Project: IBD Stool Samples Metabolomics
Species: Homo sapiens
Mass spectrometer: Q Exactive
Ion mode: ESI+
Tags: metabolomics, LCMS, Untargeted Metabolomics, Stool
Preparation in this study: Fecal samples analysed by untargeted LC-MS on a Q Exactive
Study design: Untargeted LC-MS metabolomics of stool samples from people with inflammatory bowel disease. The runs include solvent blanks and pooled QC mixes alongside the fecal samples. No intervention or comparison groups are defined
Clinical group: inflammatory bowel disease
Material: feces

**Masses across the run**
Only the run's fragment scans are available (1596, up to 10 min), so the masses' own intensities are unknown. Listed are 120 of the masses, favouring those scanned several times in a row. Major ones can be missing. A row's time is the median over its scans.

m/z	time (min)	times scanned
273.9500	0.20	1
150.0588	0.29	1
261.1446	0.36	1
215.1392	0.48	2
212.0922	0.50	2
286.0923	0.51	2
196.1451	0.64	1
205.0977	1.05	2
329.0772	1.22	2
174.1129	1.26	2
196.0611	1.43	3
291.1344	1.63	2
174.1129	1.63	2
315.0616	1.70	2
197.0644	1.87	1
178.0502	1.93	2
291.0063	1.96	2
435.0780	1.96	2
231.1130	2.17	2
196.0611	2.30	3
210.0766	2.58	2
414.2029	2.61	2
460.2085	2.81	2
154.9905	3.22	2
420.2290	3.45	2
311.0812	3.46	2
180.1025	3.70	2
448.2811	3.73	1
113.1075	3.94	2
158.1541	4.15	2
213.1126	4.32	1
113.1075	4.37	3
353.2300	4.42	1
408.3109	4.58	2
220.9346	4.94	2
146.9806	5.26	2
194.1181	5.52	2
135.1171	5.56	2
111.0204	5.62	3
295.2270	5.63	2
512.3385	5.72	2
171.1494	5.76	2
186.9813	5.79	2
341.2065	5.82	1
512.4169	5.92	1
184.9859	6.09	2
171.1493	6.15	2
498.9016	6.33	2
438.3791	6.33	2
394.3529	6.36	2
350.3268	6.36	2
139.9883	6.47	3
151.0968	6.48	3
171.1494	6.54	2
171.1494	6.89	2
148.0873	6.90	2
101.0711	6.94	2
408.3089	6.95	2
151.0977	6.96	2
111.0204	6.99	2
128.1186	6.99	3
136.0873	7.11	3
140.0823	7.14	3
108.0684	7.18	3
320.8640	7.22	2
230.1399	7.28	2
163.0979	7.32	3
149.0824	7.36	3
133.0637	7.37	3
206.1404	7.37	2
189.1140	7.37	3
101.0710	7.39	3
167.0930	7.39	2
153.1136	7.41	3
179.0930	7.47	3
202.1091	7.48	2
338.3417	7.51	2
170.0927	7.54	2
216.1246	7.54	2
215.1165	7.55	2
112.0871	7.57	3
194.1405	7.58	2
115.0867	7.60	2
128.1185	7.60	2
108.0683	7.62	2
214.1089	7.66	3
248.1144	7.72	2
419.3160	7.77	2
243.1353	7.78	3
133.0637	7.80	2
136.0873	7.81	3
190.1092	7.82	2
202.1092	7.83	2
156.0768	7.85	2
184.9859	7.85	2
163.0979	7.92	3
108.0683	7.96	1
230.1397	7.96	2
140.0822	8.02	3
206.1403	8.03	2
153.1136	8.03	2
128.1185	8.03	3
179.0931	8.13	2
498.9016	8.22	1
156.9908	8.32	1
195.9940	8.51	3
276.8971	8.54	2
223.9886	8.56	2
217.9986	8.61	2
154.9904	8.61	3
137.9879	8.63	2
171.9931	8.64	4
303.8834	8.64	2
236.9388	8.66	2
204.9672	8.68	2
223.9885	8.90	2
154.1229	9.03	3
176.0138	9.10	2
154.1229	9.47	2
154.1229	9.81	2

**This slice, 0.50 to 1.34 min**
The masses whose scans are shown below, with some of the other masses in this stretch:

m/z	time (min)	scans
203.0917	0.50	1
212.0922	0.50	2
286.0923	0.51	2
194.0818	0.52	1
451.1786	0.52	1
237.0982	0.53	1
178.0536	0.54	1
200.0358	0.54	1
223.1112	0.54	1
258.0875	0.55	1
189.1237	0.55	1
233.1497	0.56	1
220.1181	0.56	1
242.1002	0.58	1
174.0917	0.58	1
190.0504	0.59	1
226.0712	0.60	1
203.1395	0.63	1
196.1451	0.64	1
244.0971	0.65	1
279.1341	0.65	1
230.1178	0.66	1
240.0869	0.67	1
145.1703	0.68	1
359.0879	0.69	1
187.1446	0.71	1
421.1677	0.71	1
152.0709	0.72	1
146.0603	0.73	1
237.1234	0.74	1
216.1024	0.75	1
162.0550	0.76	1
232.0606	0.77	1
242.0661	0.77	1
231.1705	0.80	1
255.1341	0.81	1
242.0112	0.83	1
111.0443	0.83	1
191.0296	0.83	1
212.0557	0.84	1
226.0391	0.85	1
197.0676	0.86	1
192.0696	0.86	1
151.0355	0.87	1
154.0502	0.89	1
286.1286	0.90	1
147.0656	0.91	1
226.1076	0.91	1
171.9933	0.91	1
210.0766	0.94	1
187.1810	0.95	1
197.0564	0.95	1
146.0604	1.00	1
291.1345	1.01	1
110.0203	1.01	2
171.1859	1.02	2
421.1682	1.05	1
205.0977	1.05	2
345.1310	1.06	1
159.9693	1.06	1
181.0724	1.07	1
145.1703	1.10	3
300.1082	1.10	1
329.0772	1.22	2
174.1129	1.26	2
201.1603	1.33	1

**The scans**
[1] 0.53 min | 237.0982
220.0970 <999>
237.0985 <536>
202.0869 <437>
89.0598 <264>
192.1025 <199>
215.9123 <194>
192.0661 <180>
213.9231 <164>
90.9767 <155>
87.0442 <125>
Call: Tentative composition C10H13N4O3+.

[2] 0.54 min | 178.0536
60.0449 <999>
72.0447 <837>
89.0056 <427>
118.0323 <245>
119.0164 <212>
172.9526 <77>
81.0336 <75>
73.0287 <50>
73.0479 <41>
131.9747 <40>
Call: Tentative composition C6H12NO3S+. Confidence 0.77.
Annotated peaks:
m/z 60.0449 C2H6NO+ (C4H6O2S lost)
m/z 72.0447 C3H6NO+ (C3H6O2S lost)
m/z 73.0287 C3H5O2+ (C3H7NOS lost)
m/z 81.0336 C5H5O+
m/z 89.0056 C3H5OS+ (C3H7NO2 lost)
m/z 118.0323 C4H8NOS+ (C2H4O2 lost)
m/z 119.0164 C4H7O2S+ (C2H5NO lost)

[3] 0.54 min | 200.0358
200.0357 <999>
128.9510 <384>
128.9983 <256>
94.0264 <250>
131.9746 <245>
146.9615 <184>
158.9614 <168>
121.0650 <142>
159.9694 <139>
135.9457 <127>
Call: Reads as iron adduct ion (FeC5H12N4O+). Confidence 0.96.

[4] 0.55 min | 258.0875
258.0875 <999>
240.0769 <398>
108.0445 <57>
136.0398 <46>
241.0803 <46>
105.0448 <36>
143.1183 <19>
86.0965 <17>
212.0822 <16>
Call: C13H12N3O3+; most likely C13H11N3O3 as [M+H]+. No structure assigned. Confidence 0.97.
Annotated peaks:
m/z 105.0448 C6H5N2+ (C7H7NO3 lost)
m/z 108.0445 C6H6NO+ (C7H6N2O2 lost)
m/z 136.0398 C7H6NO2+ (C6H6N2O lost)
m/z 212.0822 C12H10N3O+ (CH2O2 lost)
m/z 240.0769 C13H10N3O2+ (H2O lost)
m/z 258.0875 precursor

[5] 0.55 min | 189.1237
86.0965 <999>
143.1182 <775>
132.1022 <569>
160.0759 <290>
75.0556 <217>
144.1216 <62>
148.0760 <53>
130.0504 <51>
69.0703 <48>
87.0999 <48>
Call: C8H17N2O3+; most likely C8H16N2O3 as [M+H]+. No structure assigned. Confidence 0.93. Likely class: Carboxylic acids and derivatives.
Annotated peaks:
m/z 69.0703 C5H9+ (C3H8N2O3 lost)
m/z 75.0556 C2H7N2O+ (C6H10O2 lost)
m/z 86.0965 C5H12N+ (C3H5NO3 lost)
m/z 130.0504 C5H8NO3+ (C3H9N lost)
m/z 132.1022 C6H14NO2+ (C2H3NO lost)
m/z 143.1182 C7H15N2O+ (CH2O2 lost)
Candidates for C8H16N2O3 [M+H]+, with the chance of each:
15% Gly-Ile, CCC(C)C(NC(=O)CN)C(=O)O
12% Gly-Leu, CC(C)CC(NC(=O)CN)C(=O)O
73% something else

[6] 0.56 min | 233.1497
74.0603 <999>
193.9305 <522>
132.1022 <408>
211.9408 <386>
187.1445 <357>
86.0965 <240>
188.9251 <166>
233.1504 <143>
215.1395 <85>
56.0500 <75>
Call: C10H21N2O4+; most likely C10H20N2O4 as [M+H]+. No structure assigned. Confidence 0.95. Likely class: Carboxylic acids and derivatives.
Annotated peaks:
m/z 56.0500 C3H6N+ (C7H15NO4 lost)
m/z 74.0603 C3H8NO+ (C7H13NO3 lost)
m/z 86.0965 C5H12N+ (C5H9NO4 lost)
m/z 132.1022 C6H14NO2+ (C4H7NO2 lost)
m/z 187.1445 C9H19N2O2+ (CH2O2 lost)
m/z 215.1395 C10H19N2O3+ (H2O lost)
m/z 233.1504 precursor
Candidates for C10H20N2O4 [M+H]+, with the chance of each:
17% Threonylleucine, CC(C)CC(NC(=O)C(N)C(C)O)C(=O)O
5% Thr-Ile, CCC(C)C(NC(=O)C(N)C(C)O)C(=O)O
78% something else

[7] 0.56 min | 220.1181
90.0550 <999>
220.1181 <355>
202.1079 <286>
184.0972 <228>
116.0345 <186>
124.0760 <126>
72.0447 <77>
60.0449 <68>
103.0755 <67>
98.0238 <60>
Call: pantothenic acid, C9H17NO5, [M+H]+, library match (level 2). SMILES CC(C)(CO)C(O)C(=O)NCCC(=O)O. (Organic oxygen compounds > Organooxygen compounds).
Annotated peaks:
m/z 72.0447 C3H6NO+ (C6H12O4 lost)
m/z 90.0550 C3H8NO2+ (C6H10O3 lost)
m/z 98.0238 C4H4NO2+
m/z 103.0755 C5H11O2+ (piece *C(O)C(C)(C)CO)
m/z 116.0345 C4H6NO3+ (piece *C(=O)NCCC(=O)O)
m/z 124.0760 C7H10NO+
m/z 184.0972 C9H14NO3+ (2 H2O lost)
m/z 202.1079 C9H16NO4+ (H2O lost)
m/z 220.1181 precursor

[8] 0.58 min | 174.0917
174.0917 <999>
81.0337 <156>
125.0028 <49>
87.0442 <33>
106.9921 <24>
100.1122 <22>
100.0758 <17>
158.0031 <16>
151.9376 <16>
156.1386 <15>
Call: Tentative composition C11H12NO+. This scan alone may not settle the call.

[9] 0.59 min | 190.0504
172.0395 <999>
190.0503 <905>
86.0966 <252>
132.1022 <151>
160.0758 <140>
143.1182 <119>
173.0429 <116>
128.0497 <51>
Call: Tentative composition C10H8NO3+. Confidence 0.62.
Annotated peaks:
m/z 128.0497 C9H6N+ (CH2O3 lost)
m/z 172.0395 C10H6NO2+ (H2O lost)
m/z 190.0503 precursor

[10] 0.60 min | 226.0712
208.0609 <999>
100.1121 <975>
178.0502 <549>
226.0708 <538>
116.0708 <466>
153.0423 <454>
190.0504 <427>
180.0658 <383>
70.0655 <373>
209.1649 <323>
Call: C10H12NO5+; most likely C10H11NO5 as [M+H]+. No structure assigned. Confidence 0.93.
Annotated peaks:
m/z 70.0655 C4H8N+ (C6H4O5 lost)
m/z 153.0423 C7H7NO3+•
m/z 178.0502 C9H8NO3+ (CH4O2 lost)
m/z 180.0658 C9H10NO3+ (CH2O2 lost)
m/z 190.0504 C10H8NO3+ (2 H2O lost)
m/z 208.0609 C10H10NO4+ (H2O lost)
m/z 226.0708 precursor
Candidates for C10H11NO5 [M+H]+, with the chance of each:
10% CC(Nc1cc(C(=O)O)ccc1O)C(=O)O
7% CC(Nc1c(O)cccc1C(=O)O)C(=O)O
83% something else

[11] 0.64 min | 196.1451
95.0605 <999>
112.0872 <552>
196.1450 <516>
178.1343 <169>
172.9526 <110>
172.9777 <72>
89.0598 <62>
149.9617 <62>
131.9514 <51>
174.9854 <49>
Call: C10H18N3O+; most likely C10H17N3O as [M+H]+. No structure assigned. Confidence 0.96. Likely class: Fatty Acyls.
Annotated peaks:
m/z 95.0605 C5H7N2+ (C5H11NO lost)
m/z 112.0872 C5H10N3+ (C5H8O lost)
m/z 178.1343 C10H16N3+ (H2O lost)
m/z 196.1450 precursor

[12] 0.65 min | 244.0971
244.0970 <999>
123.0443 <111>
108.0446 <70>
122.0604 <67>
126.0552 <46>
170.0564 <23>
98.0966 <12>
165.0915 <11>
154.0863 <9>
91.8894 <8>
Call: C14H14NO3+; most likely C14H13NO3 as [M+H]+. No structure assigned. Confidence 0.83.
Annotated peaks:
m/z 108.0446 C6H6NO+ (C8H8O2 lost)
m/z 122.0604 C7H8NO+ (C7H6O2 lost)
m/z 123.0443 C7H7O2+ (C7H7NO lost)
m/z 126.0552 C6H8NO2+ (C8H6O lost)
m/z 244.0970 precursor

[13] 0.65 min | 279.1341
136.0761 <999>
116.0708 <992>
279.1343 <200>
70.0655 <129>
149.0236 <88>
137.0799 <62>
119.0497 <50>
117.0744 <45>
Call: [M+H]+, C14H18N2O4, N1(C(=O)C(N)Cc2ccc(O)cc2)CCCC1C(=O)O, tyrosyl-proline [level 2]. Compound class: Organic acids and derivatives > Carboxylic acids and derivatives.
Annotated peaks:
m/z 70.0655 C4H8N+ pyrrolinium (proline/pyrrolidine immonium)
m/z 116.0708 C5H10NO2+ (piece *N1CCCC1C(=O)O)
m/z 119.0497 C8H7O+ (C6H12N2O3 lost)
m/z 136.0761 C8H10NO+ tyrosine immonium
m/z 149.0236 C8H5O3+ (C6H14N2O lost)
m/z 279.1343 precursor

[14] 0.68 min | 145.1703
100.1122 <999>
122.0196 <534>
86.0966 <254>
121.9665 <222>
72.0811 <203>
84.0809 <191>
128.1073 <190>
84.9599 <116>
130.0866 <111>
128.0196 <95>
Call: C8H21N2+; most likely C8H20N2 as [M+H]+. No structure assigned. Confidence 0.91. Likely class: Organonitrogen compounds.
Annotated peaks:
m/z 72.0811 C4H10N+ (C4H11N lost)
m/z 86.0966 C5H12N+ (C3H9N lost)
m/z 100.1122 C6H14N+ (C2H7N lost)

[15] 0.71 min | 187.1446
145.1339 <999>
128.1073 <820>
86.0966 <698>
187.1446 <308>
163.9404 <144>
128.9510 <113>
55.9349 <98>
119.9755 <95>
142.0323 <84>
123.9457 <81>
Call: [M+H]+, C9H18N2O2, O=C(C)NCCCCCNC(C)=O, N-(5-acetamidopentyl)acetamide [level 2] No standard was run, so an isomer is possible. (Organic acids and derivatives > Carboxylic acids and derivatives).
Annotated peaks:
m/z 86.0966 C5H12N+ (C4H7NO2 lost)
m/z 128.1073 C7H14NO+ (piece *CCCCCNC(C)=O)
m/z 145.1339 C7H17N2O+ (C2H2O lost)
m/z 187.1446 precursor

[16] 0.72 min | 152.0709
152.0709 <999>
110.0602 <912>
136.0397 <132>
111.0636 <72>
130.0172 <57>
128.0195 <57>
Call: Tentative: Acetaminophen (C8H9NO2, [M+H]+), CC(=O)Nc1ccc(O)cc1, or a close isomer. Ambiguous: 3-Acetamidophenol (CC(=O)Nc1cccc(O)c1) fits too. Compound class: Benzenoids > Phenols.
Annotated peaks:
m/z 110.0602 C6H8NO+ (C2H2O lost)
m/z 152.0709 precursor

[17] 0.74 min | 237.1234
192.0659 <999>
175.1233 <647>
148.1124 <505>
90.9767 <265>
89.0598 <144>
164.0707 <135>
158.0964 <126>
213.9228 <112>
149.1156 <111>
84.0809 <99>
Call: The ion is C12H17N2O3+. Confidence 0.98.
Annotated peaks:
m/z 84.0809 C5H10N+ (C7H7NO3 lost)
m/z 148.1124 C10H14N+ (C2H3NO3 lost)
m/z 158.0964 C11H12N+ (CH5NO3 lost)
m/z 164.0707 C9H10NO2+ (C3H7NO lost)
m/z 175.1233 C11H15N2+ (CH2O3 lost)
m/z 192.0659 C10H10NO3+ (C2H7N lost)
Candidates for C12H18N2O4 [M+H-H2O]+, with the chance of each:
15% pyrraline, NC(CCCCn1c(C=O)ccc1CO)C(=O)O
85% something else

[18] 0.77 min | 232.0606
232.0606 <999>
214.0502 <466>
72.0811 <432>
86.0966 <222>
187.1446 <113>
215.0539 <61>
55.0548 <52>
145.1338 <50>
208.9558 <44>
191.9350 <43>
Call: Neutral losses: H2O to 214.0502.

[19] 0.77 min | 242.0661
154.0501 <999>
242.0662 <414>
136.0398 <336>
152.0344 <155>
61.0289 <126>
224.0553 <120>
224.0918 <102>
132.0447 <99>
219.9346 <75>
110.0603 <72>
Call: C10H12NO6+; most likely C10H11NO6 as [M+H]+. No structure assigned. Confidence 0.95. Likely class: Benzene and substituted derivatives.
Annotated peaks:
m/z 61.0289 C2H5O2+ (C8H7NO4 lost)
m/z 110.0603 C6H8NO+ (C4H4O5 lost)
m/z 132.0447 C8H6NO+ (C2H6O5 lost)
m/z 136.0398 C7H6NO2+ (C3H6O4 lost)
m/z 152.0344 C7H6NO3+ (C3H6O3 lost)
m/z 154.0501 C7H8NO3+ (C3H4O3 lost)
m/z 224.0553 C10H10NO5+ (H2O lost)
m/z 242.0662 precursor

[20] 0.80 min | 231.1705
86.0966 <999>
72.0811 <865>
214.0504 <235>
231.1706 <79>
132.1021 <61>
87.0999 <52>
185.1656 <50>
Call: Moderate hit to ValylIsoleucine, CCC(C)C(NC(=O)C(N)C(C)C)C(=O)O; C11H22N2O3 as [M+H]+. The formula is firmer than the structure. The spectrum does not separate it from Leucylvaline (CC(C)CC(N)C(=O)NC(C(=O)O)C(C)C). Compound class: Organic acids and derivatives > Carboxylic acids and derivatives.
Annotated peaks:
m/z 72.0811 C4H10N+ (C7H13NO3 lost)
m/z 86.0966 C5H12N+ (C6H11NO3 lost)
m/z 132.1021 C6H14NO2+ (C5H9NO lost)
m/z 185.1656 C10H21N2O+ (CH2O2 lost)
m/z 231.1706 precursor

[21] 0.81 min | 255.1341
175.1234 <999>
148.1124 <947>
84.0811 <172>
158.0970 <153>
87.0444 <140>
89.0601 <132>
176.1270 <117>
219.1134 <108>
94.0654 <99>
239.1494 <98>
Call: Tentatively pyrraline, NC(CCCCn1c(C=O)ccc1CO)C(=O)O (C12H18N2O4, [M+H]+). Confidence 0.68. Likely class: Carboxylic acids and derivatives.
Annotated peaks:
m/z 84.0811 C5H10N+ (C7H9NO4 lost)
m/z 87.0444 C4H7O2+ (C8H12N2O2 lost)
m/z 89.0601 C4H9O2+ (C8H10N2O2 lost)
m/z 94.0654 C6H8N+ (C6H11NO4 lost)
m/z 148.1124 C10H14N+ (C2H5NO4 lost)
m/z 158.0970 C11H12N+
m/z 175.1234 C11H15N2+ (CH4O4 lost)
m/z 219.1134 C12H15N2O2+ (2 H2O lost)
Candidates for C12H18N2O4 [M+H]+, with the chance of each:
68% pyrraline, NC(CCCCn1c(C=O)ccc1CO)C(=O)O
4% NC(CCCCc1cc(CO)[nH]c1C=O)C(=O)O
28% something else

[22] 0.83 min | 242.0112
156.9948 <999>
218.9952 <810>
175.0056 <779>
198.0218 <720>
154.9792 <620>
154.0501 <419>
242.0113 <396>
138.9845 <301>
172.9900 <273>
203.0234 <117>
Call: Reads as iron adduct ion (FeC8H12NO4+). Confidence 0.91.

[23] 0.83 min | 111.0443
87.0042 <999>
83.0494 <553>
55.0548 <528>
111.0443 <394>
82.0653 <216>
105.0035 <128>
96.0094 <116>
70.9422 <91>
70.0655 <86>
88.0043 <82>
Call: C6H7O2+; most likely C6H6O2 as [M+H]+. No structure assigned.

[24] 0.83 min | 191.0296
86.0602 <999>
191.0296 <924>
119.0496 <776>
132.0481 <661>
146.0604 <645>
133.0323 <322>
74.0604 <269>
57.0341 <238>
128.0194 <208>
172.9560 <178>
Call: No confident match or formula.

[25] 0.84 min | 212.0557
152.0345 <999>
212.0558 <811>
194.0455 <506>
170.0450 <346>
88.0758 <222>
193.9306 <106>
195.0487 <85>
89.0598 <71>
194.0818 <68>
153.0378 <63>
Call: C9H10NO5+; most likely C9H9NO5 as [M+H]+. No structure assigned. Confidence 0.97. Likely class: Benzene and substituted derivatives.
Annotated peaks:
m/z 152.0345 C7H6NO3+ (C2H4O2 lost)
m/z 170.0450 C7H8NO4+ (C2H2O lost)
m/z 194.0455 C9H8NO4+ (H2O lost)
m/z 212.0558 precursor

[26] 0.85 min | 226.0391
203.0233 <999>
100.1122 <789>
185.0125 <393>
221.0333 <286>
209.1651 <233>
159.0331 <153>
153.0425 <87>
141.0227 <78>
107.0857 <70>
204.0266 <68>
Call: Likely metal adduct ion. Confidence 0.50.

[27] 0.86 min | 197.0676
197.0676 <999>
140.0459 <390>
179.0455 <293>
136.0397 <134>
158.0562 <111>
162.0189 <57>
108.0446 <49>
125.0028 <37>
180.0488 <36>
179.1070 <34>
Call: Tentatively 1,7-dimethyluric acid, Cn1c(=O)[nH]c2[nH]c(=O)n(C)c2c1=O (C7H8N4O3, [M+H]+). Confidence 0.57. Likely class: Imidazopyrimidines.
Annotated peaks:
m/z 108.0446 C6H6NO+ (CH3N3O2 lost)
m/z 140.0459 C5H6N3O2+ (C2H3NO lost)
m/z 158.0562 C5H8N3O3+ (C2HN lost)
m/z 197.0676 precursor
Candidates for C7H8N4O3 [M+H]+, with the chance of each:
57% 1,7-dimethyluric acid, Cn1c(=O)[nH]c2[nH]c(=O)n(C)c2c1=O
4% 1,9-dimethyluric acid, Cn1c(=O)[nH]c2c([nH]c(=O)n2C)c1=O
4% 1,3-dimethyluric acid, Cn1c(=O)c2[nH]c(=O)[nH]c2n(C)c1=O
35% something else

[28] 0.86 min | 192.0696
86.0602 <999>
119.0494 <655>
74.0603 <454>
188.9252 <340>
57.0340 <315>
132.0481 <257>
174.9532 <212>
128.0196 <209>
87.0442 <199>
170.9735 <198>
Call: Tentatively 3-(2-acetamidoethylsulfanyl)propanoic acid, CC(=O)NCCSCCC(=O)O (C7H13NO3S, [M+H]+). Confidence 0.66. Likely class: Carboxylic acids and derivatives. This scan alone may not settle the call.
Annotated peaks:
m/z 57.0340 C3H5O+ (C4H9NO2S lost)
m/z 74.0603 C3H8NO+ (C4H6O2S lost)
m/z 86.0602 C4H8NO+ (C3H6O2S lost)
m/z 87.0442 C4H7O2+ (C3H7NOS lost)
m/z 132.0481 C5H10NOS+ (C2H4O2 lost)
Candidates for C7H13NO3S [M+H]+, with the chance of each:
66% 3-(2-acetamidoethylsulfanyl)propanoic acid, CC(=O)NCCSCCC(=O)O
34% something else

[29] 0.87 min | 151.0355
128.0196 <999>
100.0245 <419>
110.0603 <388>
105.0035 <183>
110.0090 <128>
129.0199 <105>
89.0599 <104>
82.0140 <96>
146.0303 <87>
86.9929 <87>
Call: Reads as magnesium adduct ion (MgC5H7N2O2+). This scan alone may not settle the call. Confidence 0.77.

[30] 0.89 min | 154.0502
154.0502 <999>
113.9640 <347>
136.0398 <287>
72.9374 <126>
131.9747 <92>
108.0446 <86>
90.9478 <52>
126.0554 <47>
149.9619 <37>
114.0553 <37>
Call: C7H8NO3+; most likely C7H7NO3 as [M+H]+. No structure assigned.

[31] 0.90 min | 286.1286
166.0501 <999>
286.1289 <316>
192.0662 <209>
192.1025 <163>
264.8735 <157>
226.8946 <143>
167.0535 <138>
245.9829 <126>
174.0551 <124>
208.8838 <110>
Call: Tentative composition C13H20NO6+. Confidence 0.82.
Annotated peaks:
m/z 166.0501 C8H8NO3+ (C5H12O3 lost)
m/z 174.0551 C10H8NO2+
m/z 192.0662 C10H10NO3+
m/z 192.1025 C11H14NO2+ (C2H6O4 lost)
m/z 286.1289 precursor

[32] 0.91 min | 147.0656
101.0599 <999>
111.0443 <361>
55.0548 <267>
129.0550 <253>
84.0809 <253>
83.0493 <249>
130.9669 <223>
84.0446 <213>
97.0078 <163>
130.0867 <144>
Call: Neutral losses: H2O to 129.0550, 2 H2O to 111.0443, CH2O2 to 101.0599, CH2O2 + H2O to 83.0493. Fragments with one fitting formula: 129.0550 C6H9O3+, 101.0599 C5H9O2+, 84.0809 C5H10N+, 84.0446 C4H6NO+, 83.0493 C5H7O+, 55.0548 C4H7+. Often a marker: 84.0809 (lysine or pipecolate immonium), 84.0446 (glutamate or glutamine fragment); isomers are possible.

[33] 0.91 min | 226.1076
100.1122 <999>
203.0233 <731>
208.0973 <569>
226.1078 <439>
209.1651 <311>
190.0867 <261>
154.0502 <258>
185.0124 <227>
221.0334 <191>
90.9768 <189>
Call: C11H16NO4+; most likely C11H15NO4 as [M+H]+. No structure assigned.

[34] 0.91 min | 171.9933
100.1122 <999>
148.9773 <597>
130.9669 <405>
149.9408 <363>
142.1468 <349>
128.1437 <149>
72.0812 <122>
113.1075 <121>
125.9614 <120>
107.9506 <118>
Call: Likely inorganic or metal-containing ion. Confidence 0.80.

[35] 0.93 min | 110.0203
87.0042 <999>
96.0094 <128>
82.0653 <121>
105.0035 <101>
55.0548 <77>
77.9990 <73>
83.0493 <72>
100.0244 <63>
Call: Likely inorganic or metal-containing ion. Confidence 0.92.

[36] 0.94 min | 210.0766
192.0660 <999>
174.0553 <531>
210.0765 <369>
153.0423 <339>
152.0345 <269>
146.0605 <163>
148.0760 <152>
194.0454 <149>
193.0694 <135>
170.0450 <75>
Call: C10H12NO4+; most likely C10H11NO4 as [M+H]+. No structure assigned. Confidence 0.92.
Annotated peaks:
m/z 146.0605 C9H8NO+ (CH2O2 + H2O lost)
m/z 148.0760 C9H10NO+ (CH2O3 lost)
m/z 152.0345 C7H6NO3+ (C3H6O lost)
m/z 153.0423 C7H7NO3+•
m/z 170.0450 C7H8NO4+ (C3H4 lost)
m/z 174.0553 C10H8NO2+ (2 H2O lost)
m/z 192.0660 C10H10NO3+ (H2O lost)
m/z 194.0454 C9H8NO4+ (CH4 lost)
m/z 210.0765 precursor
Candidates for C10H11NO4 [M+H]+, with the chance of each:
24% CC(=O)CNc1cc(C(=O)O)ccc1O
76% something else

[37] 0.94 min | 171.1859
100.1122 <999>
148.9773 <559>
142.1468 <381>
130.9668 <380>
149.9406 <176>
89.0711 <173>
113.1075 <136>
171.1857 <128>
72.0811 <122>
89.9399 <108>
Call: C10H23N2+; most likely C10H22N2 as [M+H]+. No structure assigned. Confidence 0.86.
Annotated peaks:
m/z 72.0811 C4H10N+ (C6H13N lost)
m/z 100.1122 C6H14N+ (C4H9N lost)
m/z 113.1075 C6H13N2+ (C4H10 lost)
m/z 171.1857 precursor
Candidates for C10H22N2 [M+H]+, with the chance of each:
17% N,N,N',N'-tetraethylethene-1,2-diamine, CCN(C=CN(CC)CC)CC
83% something else

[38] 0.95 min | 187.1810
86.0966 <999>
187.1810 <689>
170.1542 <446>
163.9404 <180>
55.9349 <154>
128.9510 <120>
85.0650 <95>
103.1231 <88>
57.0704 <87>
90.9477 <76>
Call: C10H23N2O+; most likely C10H22N2O as [M+H]+. No structure assigned. Confidence 0.97. Likely class: Carboximidic acids and derivatives.
Annotated peaks:
m/z 57.0704 C4H9+ (C6H14N2O lost)
m/z 85.0650 C5H9O+ (C5H14N2 lost)
m/z 86.0966 C5H12N+ (C5H11NO lost)
m/z 103.1231 C5H15N2+ (C5H8O lost)
m/z 170.1542 C10H20NO+ (NH3 lost)
m/z 187.1810 precursor

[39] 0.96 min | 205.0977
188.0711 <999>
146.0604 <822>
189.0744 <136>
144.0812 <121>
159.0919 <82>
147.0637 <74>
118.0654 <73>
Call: [M+H]+ of Tryptophan (C11H12N2O2); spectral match. NC(Cc1c[nH]c2ccccc12)C(=O)O The spectrum does not separate it from O=C(O)CNCc1c[nH]c2ccccc12. Belongs to Organoheterocyclic compounds > Indoles and derivatives.
Annotated peaks:
m/z 118.0654 C8H8N+ (C3H5NO2 lost)
m/z 144.0812 C10H10N+ (CH3NO2 lost)
m/z 146.0604 C9H8NO+ (C2H5NO lost)
m/z 159.0919 C10H11N2+ (CH2O2 lost)
m/z 188.0711 C11H10NO2+ (NH3 lost)

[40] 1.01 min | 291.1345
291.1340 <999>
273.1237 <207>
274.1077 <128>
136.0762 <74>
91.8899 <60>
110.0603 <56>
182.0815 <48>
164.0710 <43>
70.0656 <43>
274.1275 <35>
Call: C15H19N2O4+; most likely C15H18N2O4 as [M+H]+. No structure assigned. Confidence 0.80.
Annotated peaks:
m/z 70.0656 C4H8N+
m/z 110.0603 C6H8NO+ (C9H11NO3 lost)
m/z 136.0762 C8H10NO+ (C7H9NO3 lost)
m/z 164.0710 C9H10NO2+ (C6H9NO2 lost)
m/z 182.0815 C9H12NO3+ (C6H7NO lost)
m/z 273.1237 C15H17N2O3+ (H2O lost)
m/z 274.1077 C15H16NO4+ (NH3 lost)
m/z 291.1340 precursor

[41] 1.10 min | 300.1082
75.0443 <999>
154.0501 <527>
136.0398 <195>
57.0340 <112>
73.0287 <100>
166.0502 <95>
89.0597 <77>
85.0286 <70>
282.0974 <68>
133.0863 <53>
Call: C13H18NO7+; most likely C13H17NO7 as [M+H]+. No structure assigned. Confidence 0.98.
Annotated peaks:
m/z 57.0340 C3H5O+
m/z 73.0287 C3H5O2+
m/z 75.0443 C3H7O2+
m/z 85.0286 C4H5O2+
m/z 89.0597 C4H9O2+
m/z 133.0863 C6H13O3+ (C7H5NO4 lost)
m/z 136.0398 C7H6NO2+ (C6H12O5 lost)
m/z 154.0501 C7H8NO3+ (C6H10O4 lost)
m/z 166.0502 C8H8NO3+ (C5H10O4 lost)
m/z 282.0974 C13H16NO6+ (H2O lost)

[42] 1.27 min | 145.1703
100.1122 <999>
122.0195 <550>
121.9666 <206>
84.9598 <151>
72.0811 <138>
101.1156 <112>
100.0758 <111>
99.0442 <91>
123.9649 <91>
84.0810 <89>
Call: C8H21N2+; most likely C8H20N2 as [M+H]+. No structure assigned. Confidence 0.93. Likely class: Organonitrogen compounds.
Annotated peaks:
m/z 72.0811 C4H10N+ (C4H11N lost)
m/z 100.1122 C6H14N+ (C2H7N lost)

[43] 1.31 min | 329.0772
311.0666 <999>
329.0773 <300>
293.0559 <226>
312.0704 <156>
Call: C16H13N2O6+; most likely C16H12N2O6 as [M+H]+. No structure assigned. Confidence 0.94.
Annotated peaks:
m/z 293.0559 C16H9N2O4+ (2 H2O lost)
m/z 311.0666 C16H11N2O5+ (H2O lost)
m/z 329.0773 precursor
Candidates for C16H12N2O6 [M+H]+, with the chance of each:
16% Actinocin, Cc1c2oc3c(C)ccc(C(=O)O)c3nc-2c(C(=O)O)c(N)c1=O
10% O=C(O)c1cccc(N=CC=Nc2cccc(C(=O)O)c2O)c1O
5% O=C(O)c1cc(N=CC=Nc2ccc(O)c(C(=O)O)c2)ccc1O
4% O=C(O)c1ccc(N=CC=Nc2ccc(C(=O)O)c(O)c2)cc1O
65% something else

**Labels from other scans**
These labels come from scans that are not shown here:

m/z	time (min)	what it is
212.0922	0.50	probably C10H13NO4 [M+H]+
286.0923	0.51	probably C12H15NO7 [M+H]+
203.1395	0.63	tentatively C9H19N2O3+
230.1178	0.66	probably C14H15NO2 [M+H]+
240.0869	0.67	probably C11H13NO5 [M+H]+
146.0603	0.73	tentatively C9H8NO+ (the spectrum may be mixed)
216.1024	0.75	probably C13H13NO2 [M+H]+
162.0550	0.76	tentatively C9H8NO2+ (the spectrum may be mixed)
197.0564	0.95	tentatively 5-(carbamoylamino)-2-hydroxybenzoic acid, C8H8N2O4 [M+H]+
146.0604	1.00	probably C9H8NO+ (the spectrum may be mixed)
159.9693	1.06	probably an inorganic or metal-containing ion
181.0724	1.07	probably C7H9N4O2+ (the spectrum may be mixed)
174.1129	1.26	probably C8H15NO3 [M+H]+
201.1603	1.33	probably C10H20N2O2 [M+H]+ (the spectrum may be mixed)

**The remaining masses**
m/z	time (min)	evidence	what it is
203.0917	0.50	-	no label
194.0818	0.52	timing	probably [M+H-H2O]+ of the molecule that gives 212.0922 (C10H13NO4)
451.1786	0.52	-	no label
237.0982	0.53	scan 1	tentatively C10H13N4O3+
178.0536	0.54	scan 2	tentatively C6H12NO3S+
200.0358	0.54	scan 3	probably an iron adduct ion
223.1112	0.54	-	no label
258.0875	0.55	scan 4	probably C13H11N3O3 [M+H]+
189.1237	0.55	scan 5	probably C8H16N2O3 [M+H]+
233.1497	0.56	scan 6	probably C10H20N2O4 [M+H]+
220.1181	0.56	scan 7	putatively pantothenic acid, C9H17NO5 [M+H]+
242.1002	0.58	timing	probably [M+Na]+ of the molecule that gives 220.1181 (putatively pantothenic acid)
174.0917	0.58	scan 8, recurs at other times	tentatively C11H12NO+ (perhaps background, or a peak's tail)
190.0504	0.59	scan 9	tentatively C10H8NO3+
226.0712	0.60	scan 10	probably C10H11NO5 [M+H]+
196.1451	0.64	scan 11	probably C10H17N3O [M+H]+
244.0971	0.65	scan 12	probably C14H13NO3 [M+H]+
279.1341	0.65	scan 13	putatively tyrosyl-proline, C14H18N2O4 [M+H]+
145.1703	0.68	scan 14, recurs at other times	probably C8H20N2 [M+H]+ (perhaps background, or a peak's tail)
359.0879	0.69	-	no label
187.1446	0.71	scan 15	putatively N-(5-acetamidopentyl)acetamide, C9H18N2O2 [M+H]+
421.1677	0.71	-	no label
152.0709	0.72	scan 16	tentatively Acetaminophen or an isomer, C8H9NO2 [M+H]+
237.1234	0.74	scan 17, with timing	probably [M+H-H2O]+ of the molecule that gives 255.1341 (tentatively pyrraline)
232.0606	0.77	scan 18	no label
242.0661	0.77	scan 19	probably C10H11NO6 [M+H]+
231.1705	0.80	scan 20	tentatively ValylIsoleucine or an isomer, C11H22N2O3 [M+H]+
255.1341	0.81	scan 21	tentatively pyrraline, C12H18N2O4 [M+H]+
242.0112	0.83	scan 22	probably an iron adduct ion
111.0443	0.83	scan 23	probably C6H6O2 [M+H]+
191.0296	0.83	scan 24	no label
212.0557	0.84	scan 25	probably C9H9NO5 [M+H]+
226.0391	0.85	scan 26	probably a metal adduct ion
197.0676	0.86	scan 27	tentatively 1,7-dimethyluric acid, C7H8N4O3 [M+H]+
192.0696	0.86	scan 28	tentatively 3-(2-acetamidoethylsulfanyl)propanoic acid, C7H13NO3S [M+H]+
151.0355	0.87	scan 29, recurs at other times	probably a magnesium adduct ion (perhaps background, or a peak's tail)
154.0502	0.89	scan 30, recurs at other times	probably C7H7NO3 [M+H]+ (perhaps background, or a peak's tail)
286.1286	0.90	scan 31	tentatively C13H20NO6+
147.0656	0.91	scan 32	no label
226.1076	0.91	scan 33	probably C11H15NO4 [M+H]+
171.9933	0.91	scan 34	probably an inorganic or metal-containing ion
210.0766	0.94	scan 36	probably C10H11NO4 [M+H]+
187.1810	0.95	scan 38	probably C10H22N2O [M+H]+
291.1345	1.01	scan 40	probably C15H18N2O4 [M+H]+
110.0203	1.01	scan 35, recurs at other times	probably an inorganic or metal-containing ion (perhaps background, or a peak's tail)
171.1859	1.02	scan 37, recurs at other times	probably C10H22N2 [M+H]+ (perhaps background, or a peak's tail)
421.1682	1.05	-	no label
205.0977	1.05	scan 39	putatively Tryptophan or an isomer, C11H12N2O2 [M+H]+
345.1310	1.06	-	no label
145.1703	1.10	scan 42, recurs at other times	probably C8H20N2 [M+H]+ (perhaps background, or a peak's tail)
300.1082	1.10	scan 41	probably C13H17NO7 [M+H]+
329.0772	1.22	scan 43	probably C16H12N2O6 [M+H]+

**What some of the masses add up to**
- At 0.50 min, 2 masses probably come from one molecule, C10H13NO4: 212.0922 [M+H]+ and 194.0818 [M+H-H2O]+.
- At 0.56 min, 2 masses probably come from one molecule, putatively pantothenic acid (C9H17NO5): 220.1181 [M+H]+ and 242.1002 [M+Na]+.
- At 0.81 min, 2 masses probably come from one molecule, tentatively pyrraline (C12H18N2O4): 255.1341 [M+H]+ and 237.1234 [M+H-H2O]+.